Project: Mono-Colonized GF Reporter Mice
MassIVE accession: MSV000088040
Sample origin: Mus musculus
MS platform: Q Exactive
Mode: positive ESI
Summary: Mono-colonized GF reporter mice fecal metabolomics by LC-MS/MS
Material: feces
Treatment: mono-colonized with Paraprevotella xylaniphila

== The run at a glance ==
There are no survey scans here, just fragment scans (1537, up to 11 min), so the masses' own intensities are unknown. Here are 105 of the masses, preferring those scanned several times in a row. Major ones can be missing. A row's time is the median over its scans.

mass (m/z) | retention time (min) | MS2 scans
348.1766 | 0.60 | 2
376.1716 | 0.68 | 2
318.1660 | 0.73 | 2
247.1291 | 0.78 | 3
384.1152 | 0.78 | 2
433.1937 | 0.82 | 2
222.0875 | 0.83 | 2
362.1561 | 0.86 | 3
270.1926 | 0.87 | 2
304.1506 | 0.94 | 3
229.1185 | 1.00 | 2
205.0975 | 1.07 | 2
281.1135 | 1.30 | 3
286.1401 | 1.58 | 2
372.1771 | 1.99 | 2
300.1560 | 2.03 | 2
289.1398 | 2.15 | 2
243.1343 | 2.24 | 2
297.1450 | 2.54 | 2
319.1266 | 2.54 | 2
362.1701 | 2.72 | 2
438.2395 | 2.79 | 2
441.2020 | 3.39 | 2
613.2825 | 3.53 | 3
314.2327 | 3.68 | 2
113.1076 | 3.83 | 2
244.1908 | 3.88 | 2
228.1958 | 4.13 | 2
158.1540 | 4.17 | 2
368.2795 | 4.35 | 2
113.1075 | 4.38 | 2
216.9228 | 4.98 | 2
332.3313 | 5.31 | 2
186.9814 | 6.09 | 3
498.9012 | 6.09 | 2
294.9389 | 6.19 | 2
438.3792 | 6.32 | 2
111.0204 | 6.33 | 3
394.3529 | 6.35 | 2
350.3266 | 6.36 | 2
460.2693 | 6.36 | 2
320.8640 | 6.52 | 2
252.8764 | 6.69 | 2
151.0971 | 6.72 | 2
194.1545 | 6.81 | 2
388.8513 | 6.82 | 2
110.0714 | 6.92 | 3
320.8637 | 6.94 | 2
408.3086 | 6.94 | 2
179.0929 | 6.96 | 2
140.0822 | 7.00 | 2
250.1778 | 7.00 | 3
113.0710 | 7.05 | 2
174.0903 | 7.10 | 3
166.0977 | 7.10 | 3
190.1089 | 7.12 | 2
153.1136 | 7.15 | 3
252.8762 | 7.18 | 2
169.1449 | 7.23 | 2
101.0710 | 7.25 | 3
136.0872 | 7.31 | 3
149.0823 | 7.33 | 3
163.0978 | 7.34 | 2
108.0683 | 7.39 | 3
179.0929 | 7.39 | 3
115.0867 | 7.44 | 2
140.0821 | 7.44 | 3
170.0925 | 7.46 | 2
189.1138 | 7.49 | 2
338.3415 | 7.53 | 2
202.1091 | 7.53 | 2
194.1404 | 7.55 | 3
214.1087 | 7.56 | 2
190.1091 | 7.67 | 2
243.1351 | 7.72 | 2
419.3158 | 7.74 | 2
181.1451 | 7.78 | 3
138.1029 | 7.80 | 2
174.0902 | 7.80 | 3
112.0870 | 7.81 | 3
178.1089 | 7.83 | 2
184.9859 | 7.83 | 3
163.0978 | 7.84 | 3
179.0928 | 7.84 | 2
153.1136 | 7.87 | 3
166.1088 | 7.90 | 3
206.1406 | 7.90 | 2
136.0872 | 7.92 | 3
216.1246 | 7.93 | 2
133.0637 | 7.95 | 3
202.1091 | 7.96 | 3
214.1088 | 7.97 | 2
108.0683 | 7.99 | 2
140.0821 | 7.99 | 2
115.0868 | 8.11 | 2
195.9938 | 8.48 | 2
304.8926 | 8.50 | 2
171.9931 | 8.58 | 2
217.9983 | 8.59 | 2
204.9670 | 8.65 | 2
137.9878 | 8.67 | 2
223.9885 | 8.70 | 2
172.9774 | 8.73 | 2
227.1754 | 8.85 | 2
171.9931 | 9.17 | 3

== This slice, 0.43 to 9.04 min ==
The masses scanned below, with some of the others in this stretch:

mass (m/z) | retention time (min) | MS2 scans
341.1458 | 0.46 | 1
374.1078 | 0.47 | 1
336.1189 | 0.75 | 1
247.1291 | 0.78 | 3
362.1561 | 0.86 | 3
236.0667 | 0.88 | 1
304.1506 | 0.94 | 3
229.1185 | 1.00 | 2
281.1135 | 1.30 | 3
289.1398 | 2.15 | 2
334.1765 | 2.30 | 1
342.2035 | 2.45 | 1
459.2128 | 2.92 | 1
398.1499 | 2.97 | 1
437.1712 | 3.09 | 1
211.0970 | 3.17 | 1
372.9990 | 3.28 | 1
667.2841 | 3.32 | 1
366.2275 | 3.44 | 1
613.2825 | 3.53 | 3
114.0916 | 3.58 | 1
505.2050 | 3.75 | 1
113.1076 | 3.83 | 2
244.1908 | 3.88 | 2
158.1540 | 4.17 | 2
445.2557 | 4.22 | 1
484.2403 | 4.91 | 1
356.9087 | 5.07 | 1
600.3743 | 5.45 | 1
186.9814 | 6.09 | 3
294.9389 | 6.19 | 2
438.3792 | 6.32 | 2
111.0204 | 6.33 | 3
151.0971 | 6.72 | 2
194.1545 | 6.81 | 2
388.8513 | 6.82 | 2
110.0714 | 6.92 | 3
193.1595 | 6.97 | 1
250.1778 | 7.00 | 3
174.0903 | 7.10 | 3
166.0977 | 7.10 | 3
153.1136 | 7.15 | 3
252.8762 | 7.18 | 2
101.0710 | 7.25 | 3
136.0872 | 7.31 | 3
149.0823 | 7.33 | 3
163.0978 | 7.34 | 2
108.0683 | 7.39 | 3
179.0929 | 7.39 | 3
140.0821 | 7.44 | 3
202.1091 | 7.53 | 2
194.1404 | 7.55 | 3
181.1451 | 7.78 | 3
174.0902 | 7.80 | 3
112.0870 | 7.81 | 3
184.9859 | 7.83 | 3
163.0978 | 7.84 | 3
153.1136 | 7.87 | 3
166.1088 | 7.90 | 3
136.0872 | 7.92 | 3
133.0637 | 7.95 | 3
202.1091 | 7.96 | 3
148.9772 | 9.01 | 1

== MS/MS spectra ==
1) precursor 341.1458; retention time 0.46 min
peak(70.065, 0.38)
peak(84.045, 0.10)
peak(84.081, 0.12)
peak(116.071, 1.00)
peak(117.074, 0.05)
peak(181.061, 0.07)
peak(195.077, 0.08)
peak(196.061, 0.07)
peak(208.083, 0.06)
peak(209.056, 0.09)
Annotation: Likely formula C14H20N4O6 ([M+H]+, ion C14H21N4O6+).
Fragment ions:
- m/z 209.056 C9H9N2O4+ (loss of C5H12N2O2)
- m/z 196.061 C9H10NO4+ (loss of C5H11N3O2)
- m/z 195.077 C9H11N2O3+ (loss of C5H10N2O3)
- m/z 181.061 C8H9N2O3+ (loss of C6H12N2O3)
- m/z 116.071 C5H10NO2+
- m/z 84.081 C5H10N+
- m/z 84.045 C4H6NO+
- m/z 70.065 C4H8N+
Ranked candidates:
- NC(=O)CC(NC(=O)C1CCC(=O)N1)C(=O)N1CCCC1C(=O)O as [M+H]+ (in silico), p=0.16
- Glu-Asn-Pro, NC(=O)CC(NC(=O)C(N)CCC(=O)O)C(=O)N1CCCC1C(=O)O as [M+H-H2O]+, p=0.04
- other, p=0.80

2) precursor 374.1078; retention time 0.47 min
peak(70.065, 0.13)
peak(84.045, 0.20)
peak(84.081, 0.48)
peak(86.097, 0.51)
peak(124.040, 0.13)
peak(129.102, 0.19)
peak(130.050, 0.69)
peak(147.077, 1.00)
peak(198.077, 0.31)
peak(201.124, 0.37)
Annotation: Neutral losses: C6H8O6 to 198.077. Fragments with one fitting formula: 147.077 C5H11N2O3+, 130.050 C5H8NO3+, 129.102 C6H13N2O+, 124.040 C6H6NO2+, 86.097 C5H12N+, 84.081 C5H10N+, 84.045 C4H6NO+, 70.065 C4H8N+. Ranked ion formulas (unconfirmed): C9H21N5O9P+, score 0.09. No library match.

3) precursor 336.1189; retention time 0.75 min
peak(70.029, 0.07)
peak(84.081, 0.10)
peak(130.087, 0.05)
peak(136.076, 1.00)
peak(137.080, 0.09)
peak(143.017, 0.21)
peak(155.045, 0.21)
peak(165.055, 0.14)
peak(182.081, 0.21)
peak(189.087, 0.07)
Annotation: Tentative composition C15H18N3O6+.
Fragment ions:
- m/z 189.087 C7H13N2O4+ (loss of C8H5NO2)
- m/z 182.081 C9H12NO3+ (loss of C6H6N2O3)
- m/z 165.055 C9H9O3+ (loss of C6H9N3O3)
- m/z 155.045 C6H7N2O3+ (loss of C9H11NO3)
- m/z 136.076 C8H10NO+
- m/z 130.087 C6H12NO2+
- m/z 84.081 C5H10N+
- m/z 70.029 C3H4NO+
Ranked candidates for C15H19N3O7 [M+H-H2O]+:
- Asp-Gly-Tyr, NC(CC(=O)O)C(=O)NCC(=O)NC(Cc1ccc(O)cc1)C(=O)O, p=0.11
- other, p=0.89

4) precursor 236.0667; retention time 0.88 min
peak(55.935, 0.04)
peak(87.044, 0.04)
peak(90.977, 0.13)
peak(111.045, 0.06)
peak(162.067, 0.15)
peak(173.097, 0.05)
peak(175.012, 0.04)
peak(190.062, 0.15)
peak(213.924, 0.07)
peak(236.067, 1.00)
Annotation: Likely formula C10H9N3O4 ([M+H]+, ion C10H10N3O4+).

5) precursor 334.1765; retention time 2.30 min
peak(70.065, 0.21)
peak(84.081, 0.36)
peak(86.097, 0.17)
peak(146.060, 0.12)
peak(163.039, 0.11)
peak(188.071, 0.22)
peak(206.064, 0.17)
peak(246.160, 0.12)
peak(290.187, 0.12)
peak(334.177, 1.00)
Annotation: Tentative composition C17H24N3O4+.
Fragment ions:
- m/z 334.177 C17H24N3O4+ precursor
- m/z 290.187 C16H24N3O2+ (loss of CO2)
- m/z 246.160 C14H20N3O+ (loss of C3H4O3)
- m/z 188.071 C11H10NO2+ (loss of C6H14N2O2)
- m/z 163.039 C9H7O3+ (loss of C8H17N3O)
- m/z 146.060 C9H8NO+ (loss of C8H16N2O3)
- m/z 86.097 C5H12N+
- m/z 84.081 C5H10N+
- m/z 70.065 C4H8N+

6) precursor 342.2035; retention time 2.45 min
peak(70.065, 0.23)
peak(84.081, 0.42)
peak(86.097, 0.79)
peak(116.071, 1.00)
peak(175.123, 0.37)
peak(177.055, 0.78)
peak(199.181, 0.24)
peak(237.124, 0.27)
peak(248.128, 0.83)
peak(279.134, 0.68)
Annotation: Fragments with one fitting formula: 116.071 C5H10NO2+, 86.097 C5H12N+, 84.081 C5H10N+, 70.065 C4H8N+. Ranked ion formulas (unconfirmed): C16H28N3O5+, score 0.09. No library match.

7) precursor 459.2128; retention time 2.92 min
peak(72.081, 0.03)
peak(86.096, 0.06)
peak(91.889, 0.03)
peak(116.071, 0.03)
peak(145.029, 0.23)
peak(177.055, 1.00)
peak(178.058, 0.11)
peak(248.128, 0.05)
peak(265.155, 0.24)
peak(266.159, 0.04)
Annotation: Tentative composition C24H31N2O7+.
Fragment ions:
- m/z 265.155 C14H21N2O3+ (loss of C10H10O4)
- m/z 248.128 C14H18NO3+
- m/z 177.055 C10H9O3+
- m/z 145.029 C9H5O2+
- m/z 86.096 C5H12N+

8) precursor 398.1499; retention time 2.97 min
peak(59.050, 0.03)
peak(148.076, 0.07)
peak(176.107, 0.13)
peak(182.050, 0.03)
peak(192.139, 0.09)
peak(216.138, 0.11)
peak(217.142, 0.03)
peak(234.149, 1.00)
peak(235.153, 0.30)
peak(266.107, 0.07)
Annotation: Tentatively 2-Methylthioribosyl-trans-zeatin, CSc1nc(NCC=C(C)CO)c2ncn(C3OC(CO)C(O)C3O)c2n1 (C16H23N5O5S, [M+H]+). A better scan would help confirm this.
Fragment ions:
- m/z 266.107 C11H16N5OS+ (loss of C5H8O4)
- m/z 234.149 C14H20NO2+ (loss of C2H4N4O3S)
- m/z 216.138 C14H18NO+ (loss of C2H6N4O4S)
- m/z 192.139 C12H18NO+
- m/z 176.107 C11H14NO+
- m/z 148.076 C9H10NO+
Ranked candidates for C16H23N5O5S [M+H]+:
- 2-Methylthioribosyl-trans-zeatin, CSc1nc(NCC=C(C)CO)c2ncn(C3OC(CO)C(O)C3O)c2n1, p=0.64
- other, p=0.36

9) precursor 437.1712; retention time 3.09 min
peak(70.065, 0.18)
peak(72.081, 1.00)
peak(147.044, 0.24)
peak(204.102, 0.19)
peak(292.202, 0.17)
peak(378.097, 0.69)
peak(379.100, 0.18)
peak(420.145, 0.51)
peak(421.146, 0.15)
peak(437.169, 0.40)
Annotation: Tentative composition C24H25N2O6+. A better scan would help confirm this.
Fragment ions:
- m/z 437.169 C24H25N2O6+ precursor
- m/z 420.145 C24H22NO6+ (loss of NH3)
- m/z 378.097 C21H16NO6+ (loss of C3H9N)
- m/z 204.102 C12H14NO2+
- m/z 147.044 C9H7O2+
- m/z 72.081 C4H10N+
- m/z 70.065 C4H8N+

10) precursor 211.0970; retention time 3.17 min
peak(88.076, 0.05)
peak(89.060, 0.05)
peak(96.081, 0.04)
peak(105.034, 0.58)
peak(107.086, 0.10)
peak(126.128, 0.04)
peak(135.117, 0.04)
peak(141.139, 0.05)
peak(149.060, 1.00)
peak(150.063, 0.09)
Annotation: [M+H]+ of C11H14O4, probably 2-(2-Hydroxyethoxy)ethyl benzoate, O=C(OCCOCCO)c1ccccc1.
Fragment ions:
- m/z 149.060 C9H9O2+ (piece *CCOC(=O)c1ccccc1)
- m/z 107.086 C8H11+ (loss of C3H4O4)
- m/z 105.034 C7H5O+ benzoyl
- m/z 89.060 C4H9O2+ (piece *CCOCCO)
Ranked candidates for C11H14O4 [M+H]+:
- 2-(2-Hydroxyethoxy)ethyl benzoate, O=C(OCCOCCO)c1ccccc1, p=0.73
- other, p=0.27

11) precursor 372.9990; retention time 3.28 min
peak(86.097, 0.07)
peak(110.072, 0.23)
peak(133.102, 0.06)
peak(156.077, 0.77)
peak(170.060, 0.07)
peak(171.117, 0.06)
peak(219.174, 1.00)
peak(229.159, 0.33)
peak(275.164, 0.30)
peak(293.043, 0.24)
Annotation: The ion is C15H10NaO8S+. Another ion of the same compound would help confirm this. Much of the strong signal is not assigned to this ion.

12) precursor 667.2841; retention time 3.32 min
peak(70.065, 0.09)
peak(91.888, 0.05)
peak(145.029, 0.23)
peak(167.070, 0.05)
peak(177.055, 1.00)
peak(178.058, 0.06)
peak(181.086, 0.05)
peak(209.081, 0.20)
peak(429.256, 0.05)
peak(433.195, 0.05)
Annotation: Tentative composition C35H43N2O11+.
Fragment ions:
- m/z 429.256 C28H33N2O2+
- m/z 209.081 C11H13O4+
- m/z 181.086 C10H13O3+
- m/z 177.055 C10H9O3+
- m/z 167.070 C9H11O3+
- m/z 145.029 C9H5O2+
- m/z 70.065 C4H8N+

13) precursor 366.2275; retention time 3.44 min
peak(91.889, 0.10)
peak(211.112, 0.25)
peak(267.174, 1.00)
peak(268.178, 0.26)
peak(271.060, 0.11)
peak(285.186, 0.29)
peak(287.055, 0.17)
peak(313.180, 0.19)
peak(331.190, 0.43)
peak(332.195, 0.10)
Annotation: Likely formula C20H28O5 ([M+NH4]+, ion C20H32NO5+). A better scan would help confirm this.
Fragment ions:
- m/z 331.190 C20H27O4+ (loss of H2O + NH3)
- m/z 313.180 C20H25O3+ (loss of 2 H2O + NH3)
- m/z 285.186 C19H25O2+
- m/z 267.174 C19H23O+

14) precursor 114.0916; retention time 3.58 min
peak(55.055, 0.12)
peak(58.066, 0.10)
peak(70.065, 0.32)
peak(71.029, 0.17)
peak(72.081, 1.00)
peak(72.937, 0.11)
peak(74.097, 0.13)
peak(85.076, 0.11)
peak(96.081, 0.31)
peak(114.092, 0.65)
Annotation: Likely formula C6H11NO ([M+H]+, ion C6H12NO+).
Fragment ions:
- m/z 114.092 C6H12NO+ precursor
- m/z 96.081 C6H10N+ (loss of H2O)
- m/z 72.081 C4H10N+ (loss of C2H2O)
- m/z 70.065 C4H8N+ (loss of C2H4O)
- m/z 58.066 C3H8N+ (loss of C3H4O)
- m/z 55.055 C4H7+ (loss of C2H5NO)
Ranked candidates for C6H11NO [M+H]+:
- 3-iminohexan-2-one, CCCC(=N)C(C)=O, p=0.08
- 2-Acetylpyrrolidine, CC(=O)C1CCCN1, p=0.05
- 5-iminohexan-2-one, CC(=N)CCC(C)=O, p=0.03
- other, p=0.84

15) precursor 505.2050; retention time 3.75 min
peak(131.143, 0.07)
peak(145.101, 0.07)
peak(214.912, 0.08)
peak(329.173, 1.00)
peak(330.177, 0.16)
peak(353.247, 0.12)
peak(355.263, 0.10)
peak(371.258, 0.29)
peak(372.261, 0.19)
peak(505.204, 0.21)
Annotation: Tentative composition C24H34NaO10+.
Fragment ions:
- m/z 505.204 C24H34NaO10+ precursor
- m/z 329.173 C18H26NaO4+ (loss of C6H8O6)
- m/z 145.101 C11H13+
- m/z 131.143 C8H19O+

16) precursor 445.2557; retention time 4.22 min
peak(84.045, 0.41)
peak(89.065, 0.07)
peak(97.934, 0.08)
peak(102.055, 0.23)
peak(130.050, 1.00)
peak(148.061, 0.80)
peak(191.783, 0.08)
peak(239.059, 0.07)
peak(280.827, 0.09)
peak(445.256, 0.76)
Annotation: The ion is C24H38NaO6+. Another ion of the same compound would help confirm this. Much of the strong signal is not assigned to this ion.

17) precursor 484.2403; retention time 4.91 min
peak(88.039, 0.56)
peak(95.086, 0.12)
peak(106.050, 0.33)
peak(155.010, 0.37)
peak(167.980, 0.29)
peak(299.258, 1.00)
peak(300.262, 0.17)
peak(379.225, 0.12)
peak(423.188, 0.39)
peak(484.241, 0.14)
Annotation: Fragments with one fitting formula: 106.050 C3H8NO3+, 95.086 C7H11+, 88.039 C3H6NO2+. Formula: undetermined. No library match.

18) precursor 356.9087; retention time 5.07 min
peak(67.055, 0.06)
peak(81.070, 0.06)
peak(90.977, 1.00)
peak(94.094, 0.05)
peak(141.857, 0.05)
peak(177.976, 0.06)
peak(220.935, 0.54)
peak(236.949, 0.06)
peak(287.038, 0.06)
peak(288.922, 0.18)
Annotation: Fragments with one fitting formula: 81.070 C6H9+, 67.055 C5H7+. Formula: undetermined. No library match.

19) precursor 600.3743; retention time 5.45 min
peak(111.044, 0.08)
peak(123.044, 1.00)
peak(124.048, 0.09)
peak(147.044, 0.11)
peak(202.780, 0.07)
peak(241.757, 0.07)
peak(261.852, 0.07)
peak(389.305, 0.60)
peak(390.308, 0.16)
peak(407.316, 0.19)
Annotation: Fragments with one fitting formula: 123.044 C7H7O2+, 111.044 C6H7O2+. Formula: undetermined. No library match.

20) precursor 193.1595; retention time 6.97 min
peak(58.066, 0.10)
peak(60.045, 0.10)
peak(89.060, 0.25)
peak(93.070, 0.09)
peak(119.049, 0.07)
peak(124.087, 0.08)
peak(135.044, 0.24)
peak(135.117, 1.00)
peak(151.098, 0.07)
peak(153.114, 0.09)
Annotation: Tentative composition C13H21O+. Possibly formed in the source.
Fragment ions:
- m/z 135.117 C10H15+ (loss of C3H6O)
- m/z 93.070 C7H9+ (loss of C6H12O)

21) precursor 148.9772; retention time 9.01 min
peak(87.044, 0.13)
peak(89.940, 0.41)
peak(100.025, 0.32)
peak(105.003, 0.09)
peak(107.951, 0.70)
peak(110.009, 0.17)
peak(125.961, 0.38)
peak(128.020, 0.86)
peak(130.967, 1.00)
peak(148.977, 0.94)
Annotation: Likely inorganic or metal-containing ion.

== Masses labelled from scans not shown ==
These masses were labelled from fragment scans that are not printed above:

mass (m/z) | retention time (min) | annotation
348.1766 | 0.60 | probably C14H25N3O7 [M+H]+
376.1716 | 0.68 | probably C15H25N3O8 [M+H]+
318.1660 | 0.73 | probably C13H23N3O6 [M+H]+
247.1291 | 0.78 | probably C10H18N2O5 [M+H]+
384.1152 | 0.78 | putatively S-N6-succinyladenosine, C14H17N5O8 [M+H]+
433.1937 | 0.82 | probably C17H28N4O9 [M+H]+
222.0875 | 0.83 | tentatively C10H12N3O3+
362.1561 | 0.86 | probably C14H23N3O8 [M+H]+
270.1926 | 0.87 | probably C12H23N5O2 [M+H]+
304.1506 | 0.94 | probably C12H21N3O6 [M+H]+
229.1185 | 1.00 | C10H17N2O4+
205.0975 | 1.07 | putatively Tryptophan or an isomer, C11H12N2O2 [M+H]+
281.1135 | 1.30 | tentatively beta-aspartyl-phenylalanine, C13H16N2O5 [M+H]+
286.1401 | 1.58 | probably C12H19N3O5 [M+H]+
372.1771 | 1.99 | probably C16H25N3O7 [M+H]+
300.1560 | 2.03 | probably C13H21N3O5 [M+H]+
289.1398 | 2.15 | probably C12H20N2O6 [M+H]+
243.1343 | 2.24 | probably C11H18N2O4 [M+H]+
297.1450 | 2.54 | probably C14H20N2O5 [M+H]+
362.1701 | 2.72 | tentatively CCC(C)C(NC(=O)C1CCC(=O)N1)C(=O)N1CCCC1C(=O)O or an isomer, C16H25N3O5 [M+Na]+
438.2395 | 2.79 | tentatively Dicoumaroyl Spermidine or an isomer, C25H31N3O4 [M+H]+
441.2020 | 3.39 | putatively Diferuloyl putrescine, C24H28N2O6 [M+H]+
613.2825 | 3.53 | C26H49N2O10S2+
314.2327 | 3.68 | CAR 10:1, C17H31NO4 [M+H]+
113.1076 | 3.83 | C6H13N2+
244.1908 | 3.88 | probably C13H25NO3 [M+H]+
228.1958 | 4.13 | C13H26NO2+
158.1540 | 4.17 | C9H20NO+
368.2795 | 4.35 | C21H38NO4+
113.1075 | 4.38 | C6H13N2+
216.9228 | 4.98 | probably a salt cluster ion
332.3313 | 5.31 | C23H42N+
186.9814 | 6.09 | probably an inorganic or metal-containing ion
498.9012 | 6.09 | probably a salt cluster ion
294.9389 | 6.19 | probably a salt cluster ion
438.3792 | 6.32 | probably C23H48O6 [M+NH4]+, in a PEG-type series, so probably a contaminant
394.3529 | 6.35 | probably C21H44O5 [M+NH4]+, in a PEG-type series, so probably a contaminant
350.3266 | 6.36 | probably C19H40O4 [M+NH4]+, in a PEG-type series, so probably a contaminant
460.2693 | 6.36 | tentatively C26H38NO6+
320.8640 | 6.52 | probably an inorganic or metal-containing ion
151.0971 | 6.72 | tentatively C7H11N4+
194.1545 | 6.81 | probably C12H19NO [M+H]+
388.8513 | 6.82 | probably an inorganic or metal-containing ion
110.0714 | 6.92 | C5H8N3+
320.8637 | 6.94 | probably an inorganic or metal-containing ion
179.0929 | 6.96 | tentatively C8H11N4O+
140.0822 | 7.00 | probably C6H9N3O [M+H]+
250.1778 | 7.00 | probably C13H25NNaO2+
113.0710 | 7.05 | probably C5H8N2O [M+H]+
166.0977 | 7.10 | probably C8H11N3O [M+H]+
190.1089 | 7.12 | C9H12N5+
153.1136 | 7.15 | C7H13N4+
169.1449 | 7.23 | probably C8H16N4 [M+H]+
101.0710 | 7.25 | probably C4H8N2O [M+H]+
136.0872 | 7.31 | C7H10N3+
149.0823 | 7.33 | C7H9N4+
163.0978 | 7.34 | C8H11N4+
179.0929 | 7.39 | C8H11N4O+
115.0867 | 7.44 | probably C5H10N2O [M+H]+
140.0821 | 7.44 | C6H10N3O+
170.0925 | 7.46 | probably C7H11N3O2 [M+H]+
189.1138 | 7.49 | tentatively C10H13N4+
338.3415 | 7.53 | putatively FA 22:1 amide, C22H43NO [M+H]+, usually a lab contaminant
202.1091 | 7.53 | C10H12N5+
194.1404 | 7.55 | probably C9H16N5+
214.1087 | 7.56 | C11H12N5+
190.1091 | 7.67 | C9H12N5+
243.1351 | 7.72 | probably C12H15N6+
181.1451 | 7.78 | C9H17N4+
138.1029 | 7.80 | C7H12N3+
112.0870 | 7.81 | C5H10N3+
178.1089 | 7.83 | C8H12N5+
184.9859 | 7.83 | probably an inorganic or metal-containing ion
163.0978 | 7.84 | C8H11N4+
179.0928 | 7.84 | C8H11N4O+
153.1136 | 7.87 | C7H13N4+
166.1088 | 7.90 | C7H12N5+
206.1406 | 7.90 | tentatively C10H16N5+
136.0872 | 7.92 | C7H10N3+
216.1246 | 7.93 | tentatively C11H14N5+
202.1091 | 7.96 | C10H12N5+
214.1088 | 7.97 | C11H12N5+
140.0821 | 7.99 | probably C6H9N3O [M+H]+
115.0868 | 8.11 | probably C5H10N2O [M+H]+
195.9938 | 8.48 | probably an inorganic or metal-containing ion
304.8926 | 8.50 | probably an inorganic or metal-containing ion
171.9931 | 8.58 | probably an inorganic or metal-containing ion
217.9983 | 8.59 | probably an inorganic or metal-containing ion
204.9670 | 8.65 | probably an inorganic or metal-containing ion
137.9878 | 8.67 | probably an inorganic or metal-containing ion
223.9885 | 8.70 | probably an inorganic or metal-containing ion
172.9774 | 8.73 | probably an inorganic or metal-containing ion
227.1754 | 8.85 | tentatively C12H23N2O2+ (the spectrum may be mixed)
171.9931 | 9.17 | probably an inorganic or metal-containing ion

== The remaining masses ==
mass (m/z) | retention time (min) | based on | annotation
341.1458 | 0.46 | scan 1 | probably C14H20N4O6 [M+H]+
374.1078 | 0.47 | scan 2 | unknown
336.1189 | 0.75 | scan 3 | tentatively C15H18N3O6+
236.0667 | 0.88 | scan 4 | probably C10H9N3O4 [M+H]+
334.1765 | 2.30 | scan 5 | tentatively C17H24N3O4+
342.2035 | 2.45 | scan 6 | unknown
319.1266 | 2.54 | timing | probably [M+Na]+ of the molecule that gives 297.1450 (C14H20N2O5)
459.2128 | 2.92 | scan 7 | tentatively C24H31N2O7+
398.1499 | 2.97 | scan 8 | tentatively 2-Methylthioribosyl-trans-zeatin, C16H23N5O5S [M+H]+
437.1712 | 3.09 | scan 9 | tentatively C24H25N2O6+
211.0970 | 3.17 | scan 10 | likely 2-(2-Hydroxyethoxy)ethyl benzoate, C11H14O4 [M+H]+, usually a lab contaminant
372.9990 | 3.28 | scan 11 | probably C15H10NaO8S+ (the spectrum may be mixed)
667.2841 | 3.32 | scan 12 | tentatively C35H43N2O11+
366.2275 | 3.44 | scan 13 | probably C20H28O5 [M+NH4]+
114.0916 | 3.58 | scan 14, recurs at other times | probably C6H11NO [M+H]+ (perhaps background, or a peak's tail)
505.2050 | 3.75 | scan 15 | tentatively C24H34NaO10+
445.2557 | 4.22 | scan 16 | probably C24H38NaO6+ (the spectrum may be mixed)
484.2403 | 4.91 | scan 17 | unknown
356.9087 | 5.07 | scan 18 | unknown
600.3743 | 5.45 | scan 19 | unknown
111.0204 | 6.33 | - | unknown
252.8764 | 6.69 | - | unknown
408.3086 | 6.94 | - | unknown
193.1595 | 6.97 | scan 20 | tentatively C13H21O+
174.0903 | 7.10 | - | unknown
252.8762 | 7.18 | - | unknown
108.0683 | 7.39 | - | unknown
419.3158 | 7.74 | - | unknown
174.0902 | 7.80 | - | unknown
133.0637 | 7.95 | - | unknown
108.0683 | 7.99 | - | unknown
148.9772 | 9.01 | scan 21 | probably an inorganic or metal-containing ion

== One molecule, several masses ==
- At 2.54 min, 2 masses probably come from one molecule, C14H20N2O5: 297.1450 [M+H]+ and 319.1266 [M+Na]+.